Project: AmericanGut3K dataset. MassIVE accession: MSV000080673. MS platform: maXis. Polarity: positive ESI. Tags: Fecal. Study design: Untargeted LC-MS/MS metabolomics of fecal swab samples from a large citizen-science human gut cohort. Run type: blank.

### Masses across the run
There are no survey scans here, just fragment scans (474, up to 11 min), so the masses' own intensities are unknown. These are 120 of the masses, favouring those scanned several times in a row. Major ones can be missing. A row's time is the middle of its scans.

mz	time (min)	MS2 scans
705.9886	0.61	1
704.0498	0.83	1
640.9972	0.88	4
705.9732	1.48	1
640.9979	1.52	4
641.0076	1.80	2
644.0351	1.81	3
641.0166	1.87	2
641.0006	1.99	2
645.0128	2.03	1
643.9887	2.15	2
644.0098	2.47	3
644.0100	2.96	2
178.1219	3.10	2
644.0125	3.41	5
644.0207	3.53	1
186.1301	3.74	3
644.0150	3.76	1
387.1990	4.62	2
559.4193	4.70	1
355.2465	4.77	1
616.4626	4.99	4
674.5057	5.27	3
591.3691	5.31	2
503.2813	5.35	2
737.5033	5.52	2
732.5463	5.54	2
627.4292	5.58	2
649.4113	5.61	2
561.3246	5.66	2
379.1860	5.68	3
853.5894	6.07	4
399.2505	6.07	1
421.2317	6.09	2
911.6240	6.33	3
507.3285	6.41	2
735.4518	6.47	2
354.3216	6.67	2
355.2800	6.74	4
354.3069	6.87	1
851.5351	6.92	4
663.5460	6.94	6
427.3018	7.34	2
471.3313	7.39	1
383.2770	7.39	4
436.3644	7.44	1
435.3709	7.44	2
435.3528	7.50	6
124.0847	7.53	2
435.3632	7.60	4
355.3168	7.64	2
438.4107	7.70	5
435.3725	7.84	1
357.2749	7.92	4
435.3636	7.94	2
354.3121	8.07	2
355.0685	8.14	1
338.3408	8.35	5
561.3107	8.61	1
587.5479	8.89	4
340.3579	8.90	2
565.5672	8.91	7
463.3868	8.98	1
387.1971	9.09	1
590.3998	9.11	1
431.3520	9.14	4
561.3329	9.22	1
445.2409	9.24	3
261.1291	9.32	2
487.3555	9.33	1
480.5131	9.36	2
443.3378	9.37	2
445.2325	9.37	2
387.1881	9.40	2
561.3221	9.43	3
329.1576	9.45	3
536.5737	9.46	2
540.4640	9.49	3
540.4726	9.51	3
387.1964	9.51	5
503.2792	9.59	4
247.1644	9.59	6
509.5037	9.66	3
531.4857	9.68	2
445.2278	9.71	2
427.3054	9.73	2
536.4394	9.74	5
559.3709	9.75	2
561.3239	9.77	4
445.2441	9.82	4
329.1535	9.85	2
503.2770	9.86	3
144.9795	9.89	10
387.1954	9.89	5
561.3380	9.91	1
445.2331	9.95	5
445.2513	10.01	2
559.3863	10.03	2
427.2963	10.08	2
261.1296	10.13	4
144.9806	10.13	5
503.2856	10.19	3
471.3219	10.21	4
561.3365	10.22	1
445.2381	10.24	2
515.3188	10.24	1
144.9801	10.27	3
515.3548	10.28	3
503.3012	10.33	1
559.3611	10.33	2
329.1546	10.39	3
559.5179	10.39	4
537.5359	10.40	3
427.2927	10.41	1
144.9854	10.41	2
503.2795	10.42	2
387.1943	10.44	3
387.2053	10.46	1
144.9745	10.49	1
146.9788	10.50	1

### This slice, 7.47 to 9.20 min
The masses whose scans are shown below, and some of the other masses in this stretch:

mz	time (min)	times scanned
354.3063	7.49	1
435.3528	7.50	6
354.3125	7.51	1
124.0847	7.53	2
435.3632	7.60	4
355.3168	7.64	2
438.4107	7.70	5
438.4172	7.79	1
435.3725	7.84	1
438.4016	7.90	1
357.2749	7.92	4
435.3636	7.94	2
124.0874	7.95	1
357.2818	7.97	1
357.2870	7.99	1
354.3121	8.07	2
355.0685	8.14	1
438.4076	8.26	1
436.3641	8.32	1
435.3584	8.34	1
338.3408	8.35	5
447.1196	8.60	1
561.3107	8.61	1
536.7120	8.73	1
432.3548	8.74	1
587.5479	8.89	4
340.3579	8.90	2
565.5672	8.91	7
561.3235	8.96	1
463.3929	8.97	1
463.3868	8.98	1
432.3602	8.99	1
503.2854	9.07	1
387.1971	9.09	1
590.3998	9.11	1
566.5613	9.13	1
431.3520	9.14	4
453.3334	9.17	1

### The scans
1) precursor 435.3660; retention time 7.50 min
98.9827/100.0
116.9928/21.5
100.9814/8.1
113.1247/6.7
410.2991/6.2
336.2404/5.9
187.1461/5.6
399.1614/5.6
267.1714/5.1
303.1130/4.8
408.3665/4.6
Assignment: Best ion formula, uncertain: C24H51O6+. A better scan would help confirm this. Much of the strong signal is not assigned to this ion.

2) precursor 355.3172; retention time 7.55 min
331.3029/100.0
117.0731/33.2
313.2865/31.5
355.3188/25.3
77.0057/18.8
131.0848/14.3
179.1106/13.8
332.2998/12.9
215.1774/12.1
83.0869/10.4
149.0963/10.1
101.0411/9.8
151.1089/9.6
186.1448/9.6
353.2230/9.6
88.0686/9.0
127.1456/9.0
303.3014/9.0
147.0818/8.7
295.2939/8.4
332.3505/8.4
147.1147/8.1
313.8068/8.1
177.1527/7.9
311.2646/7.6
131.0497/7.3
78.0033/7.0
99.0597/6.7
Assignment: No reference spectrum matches. No confident formula. Low-mass fragments fit 149.0963 C10H13O+, 131.0848 C10H11+.

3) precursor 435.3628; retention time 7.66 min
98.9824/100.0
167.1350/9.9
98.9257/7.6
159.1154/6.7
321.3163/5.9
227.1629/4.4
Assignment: The ion is C24H52O4P+. A better scan would help confirm this. Much of the strong signal is not assigned to this ion.

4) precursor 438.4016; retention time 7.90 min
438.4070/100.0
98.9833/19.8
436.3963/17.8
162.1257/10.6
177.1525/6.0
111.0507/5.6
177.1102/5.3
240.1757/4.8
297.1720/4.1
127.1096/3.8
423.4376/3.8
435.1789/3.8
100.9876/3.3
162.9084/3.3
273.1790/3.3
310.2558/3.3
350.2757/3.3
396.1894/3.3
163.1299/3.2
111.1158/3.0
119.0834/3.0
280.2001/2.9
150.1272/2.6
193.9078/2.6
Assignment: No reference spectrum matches. No confident formula. Low-mass fragments fit 150.1272 C10H16N+, 111.1158 C8H15+.

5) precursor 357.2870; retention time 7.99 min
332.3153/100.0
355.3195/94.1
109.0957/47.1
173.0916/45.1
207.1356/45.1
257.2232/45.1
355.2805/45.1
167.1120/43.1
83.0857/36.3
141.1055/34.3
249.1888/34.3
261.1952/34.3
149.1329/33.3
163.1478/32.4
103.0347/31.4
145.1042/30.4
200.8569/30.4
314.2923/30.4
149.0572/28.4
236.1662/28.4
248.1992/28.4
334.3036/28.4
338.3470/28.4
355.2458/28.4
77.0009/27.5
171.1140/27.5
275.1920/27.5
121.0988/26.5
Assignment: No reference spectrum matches. No confident formula. Low-mass fragments fit 163.1478 C12H19+, 149.1329 C11H17+, 83.0857 C6H11+.

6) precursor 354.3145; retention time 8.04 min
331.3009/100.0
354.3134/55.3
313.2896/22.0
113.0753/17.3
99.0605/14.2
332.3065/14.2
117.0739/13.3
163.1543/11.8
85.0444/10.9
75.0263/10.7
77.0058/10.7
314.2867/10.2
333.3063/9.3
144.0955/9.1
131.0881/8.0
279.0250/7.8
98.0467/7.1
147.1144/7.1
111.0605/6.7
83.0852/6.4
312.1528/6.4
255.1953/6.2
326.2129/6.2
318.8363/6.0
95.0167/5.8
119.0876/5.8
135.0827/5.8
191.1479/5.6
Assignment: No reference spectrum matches. No confident formula. Low-mass fragments fit 83.0852 C6H11+.

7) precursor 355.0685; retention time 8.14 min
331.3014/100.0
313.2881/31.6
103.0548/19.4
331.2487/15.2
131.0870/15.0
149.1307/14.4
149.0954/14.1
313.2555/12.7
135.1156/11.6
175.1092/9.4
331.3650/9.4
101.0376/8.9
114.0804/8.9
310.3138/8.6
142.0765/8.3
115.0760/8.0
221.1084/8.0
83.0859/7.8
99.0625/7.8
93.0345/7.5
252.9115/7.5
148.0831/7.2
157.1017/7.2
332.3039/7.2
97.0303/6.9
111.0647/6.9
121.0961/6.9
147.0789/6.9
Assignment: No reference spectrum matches. No confident formula. Low-mass fragments fit 121.0961 C4H13N2O2+, 115.0760 C6H11O2+, 103.0548 C8H7+, 101.0376 C8H5+, 83.0859 C6H11+.

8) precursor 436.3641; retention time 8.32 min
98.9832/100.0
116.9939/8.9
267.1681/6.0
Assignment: [M+H]+ of C24H51O4P; a weak lead is Tris(2-ethylhexyl)phosphate, CCCCC(CC)COP(=O)(OCC(CC)CCCC)OCC(CC)CCCC or something close to it. The selected precursor is its M+1 isotope peak.

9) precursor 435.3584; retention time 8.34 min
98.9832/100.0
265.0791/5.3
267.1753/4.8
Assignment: [M+H]+ of C24H51O4P; best candidate, uncertain: Tris(2-ethylhexyl)phosphate, CCCCC(CC)COP(=O)(OCC(CC)CCCC)OCC(CC)CCCC. A better scan would help confirm this.
Candidates for C24H51O4P [M+H]+, with the chance of each: Tris(2-ethylhexyl)phosphate, CCCCC(CC)COP(=O)(OCC(CC)CCCC)OCC(CC)CCCC (53%); didodecyl hydrogen phosphate, CCCCCCCCCCCCOP(=O)(O)OCCCCCCCCCCCC (5%); other (42%)

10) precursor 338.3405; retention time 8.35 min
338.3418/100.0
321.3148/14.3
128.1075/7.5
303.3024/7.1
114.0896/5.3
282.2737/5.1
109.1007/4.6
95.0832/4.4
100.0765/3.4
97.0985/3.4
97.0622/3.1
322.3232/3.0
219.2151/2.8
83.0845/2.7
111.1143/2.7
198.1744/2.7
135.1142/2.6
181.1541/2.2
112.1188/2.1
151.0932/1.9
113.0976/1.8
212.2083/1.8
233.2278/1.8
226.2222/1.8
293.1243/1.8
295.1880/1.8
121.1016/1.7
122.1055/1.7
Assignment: Fragment formulas: 321.3148 C22H41O+, 303.3024 C22H39+, 128.1075 C7H14NO+, 121.1016 C9H13+, 109.1007 C8H13+, 83.0845 C6H11+. C22H44NO+; most likely C22H43NO as [M+H]+. No structure assigned.

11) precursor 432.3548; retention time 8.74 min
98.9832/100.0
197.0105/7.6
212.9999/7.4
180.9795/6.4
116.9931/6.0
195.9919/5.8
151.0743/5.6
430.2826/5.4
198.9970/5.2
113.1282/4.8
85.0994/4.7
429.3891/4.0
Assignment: Best ion formula, uncertain: C28H47O3+. The selected precursor is its M+1 isotope peak.

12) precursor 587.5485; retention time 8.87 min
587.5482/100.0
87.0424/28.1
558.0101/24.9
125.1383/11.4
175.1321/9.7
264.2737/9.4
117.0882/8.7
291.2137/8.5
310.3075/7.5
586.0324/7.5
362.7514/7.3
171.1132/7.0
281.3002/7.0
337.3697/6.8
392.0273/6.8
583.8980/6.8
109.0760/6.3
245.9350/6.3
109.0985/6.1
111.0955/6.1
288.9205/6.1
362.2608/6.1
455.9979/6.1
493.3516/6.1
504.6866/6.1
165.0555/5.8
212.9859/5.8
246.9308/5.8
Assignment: Best ion formula, uncertain: C36H72N2NaO2+. This ion alone may not settle the call.

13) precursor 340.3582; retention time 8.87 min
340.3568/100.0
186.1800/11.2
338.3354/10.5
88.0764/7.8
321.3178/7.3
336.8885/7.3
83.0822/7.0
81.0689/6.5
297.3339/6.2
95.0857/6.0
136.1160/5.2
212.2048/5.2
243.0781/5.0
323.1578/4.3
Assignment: Best ion formula, uncertain: C22H46NO+. A better scan would help confirm this.

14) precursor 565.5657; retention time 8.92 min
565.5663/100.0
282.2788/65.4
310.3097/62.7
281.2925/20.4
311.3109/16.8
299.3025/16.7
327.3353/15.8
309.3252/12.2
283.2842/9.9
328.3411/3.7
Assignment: Likely N-[2-(hexadecanoylamino)ethyl]octadecanamide, CCCCCCCCCCCCCCCCCC(=O)NCCNC(=O)CCCCCCCCCCCCCCC or a close isomer (C36H72N2O2, [M+H]+). A better scan would help confirm this.

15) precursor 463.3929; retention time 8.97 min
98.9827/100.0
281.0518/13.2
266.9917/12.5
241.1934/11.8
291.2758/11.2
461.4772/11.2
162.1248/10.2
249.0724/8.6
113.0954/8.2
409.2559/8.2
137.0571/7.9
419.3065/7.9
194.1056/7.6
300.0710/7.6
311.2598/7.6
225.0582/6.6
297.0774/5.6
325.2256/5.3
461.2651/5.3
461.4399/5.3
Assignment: Best ion formula, uncertain: C26H56O4P+. A better scan would help confirm this.

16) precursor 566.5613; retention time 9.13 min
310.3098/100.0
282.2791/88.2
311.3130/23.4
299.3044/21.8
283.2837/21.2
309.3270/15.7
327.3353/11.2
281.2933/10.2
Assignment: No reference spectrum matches. Tentative formulas, best first: C35H72N3O2+, score 0.30.

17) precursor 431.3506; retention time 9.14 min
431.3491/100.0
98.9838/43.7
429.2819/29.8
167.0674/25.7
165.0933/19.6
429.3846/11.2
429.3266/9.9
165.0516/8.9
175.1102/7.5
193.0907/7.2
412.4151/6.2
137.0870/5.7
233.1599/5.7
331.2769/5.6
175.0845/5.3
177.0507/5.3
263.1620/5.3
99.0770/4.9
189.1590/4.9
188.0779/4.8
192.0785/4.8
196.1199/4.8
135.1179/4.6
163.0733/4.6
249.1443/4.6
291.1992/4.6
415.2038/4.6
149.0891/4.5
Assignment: Best ion formula, uncertain: C28H47O3+. A better scan would help confirm this. Much of the strong signal is not assigned to this ion.

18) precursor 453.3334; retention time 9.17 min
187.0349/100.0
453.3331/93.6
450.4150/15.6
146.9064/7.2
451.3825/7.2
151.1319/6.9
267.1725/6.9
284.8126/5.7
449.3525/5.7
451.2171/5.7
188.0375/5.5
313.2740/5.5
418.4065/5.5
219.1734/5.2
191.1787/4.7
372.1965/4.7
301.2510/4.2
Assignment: Best ion formula, uncertain: C30H45O3+. A better scan would help confirm this.

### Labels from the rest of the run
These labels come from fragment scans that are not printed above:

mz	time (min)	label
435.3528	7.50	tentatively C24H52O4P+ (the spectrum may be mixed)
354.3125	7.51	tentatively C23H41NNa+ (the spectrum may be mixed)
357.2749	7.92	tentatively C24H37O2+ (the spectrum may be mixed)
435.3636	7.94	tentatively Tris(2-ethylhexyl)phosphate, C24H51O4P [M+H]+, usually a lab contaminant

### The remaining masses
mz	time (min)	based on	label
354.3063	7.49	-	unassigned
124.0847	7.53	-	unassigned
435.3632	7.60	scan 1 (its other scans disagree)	tentatively C24H51O6+ (the spectrum may be mixed)
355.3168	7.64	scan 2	unassigned
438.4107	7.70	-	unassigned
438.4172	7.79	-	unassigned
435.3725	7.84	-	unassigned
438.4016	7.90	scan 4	unassigned
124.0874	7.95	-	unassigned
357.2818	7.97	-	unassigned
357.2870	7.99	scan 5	unassigned
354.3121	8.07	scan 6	unassigned
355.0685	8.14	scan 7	unassigned
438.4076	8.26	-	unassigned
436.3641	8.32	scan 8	perhaps an isotope peak of C24H52O4P+
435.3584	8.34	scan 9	tentatively Tris(2-ethylhexyl)phosphate, C24H51O4P [M+H]+, usually a lab contaminant
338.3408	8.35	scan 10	probably C22H43NO [M+H]+
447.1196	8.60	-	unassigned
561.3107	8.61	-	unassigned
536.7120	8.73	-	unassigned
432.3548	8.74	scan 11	perhaps an isotope peak of C28H47O3+
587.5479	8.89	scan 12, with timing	probably [M+Na]+ of the molecule that gives 565.5672 (likely N-[2-(hexadecanoylamino)ethyl]octadecanamide or an isomer), usually a lab contaminant
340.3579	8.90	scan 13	tentatively C22H46NO+
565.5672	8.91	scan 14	likely N-[2-(hexadecanoylamino)ethyl]octadecanamide or an isomer, C36H72N2O2 [M+H]+, usually a lab contaminant
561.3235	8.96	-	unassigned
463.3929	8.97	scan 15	tentatively C26H56O4P+
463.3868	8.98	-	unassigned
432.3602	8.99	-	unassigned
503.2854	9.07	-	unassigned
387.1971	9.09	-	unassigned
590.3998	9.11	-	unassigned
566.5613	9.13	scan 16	unassigned
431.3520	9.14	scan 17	tentatively C28H47O3+ (the spectrum may be mixed)
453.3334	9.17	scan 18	tentatively C30H45O3+

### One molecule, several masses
- At 8.91 min, 2 masses probably come from one molecule, likely N-[2-(hexadecanoylamino)ethyl]octadecanamide or an isomer (C36H72N2O2), usually a lab contaminant: 565.5672 [M+H]+ and 587.5479 [M+Na]+.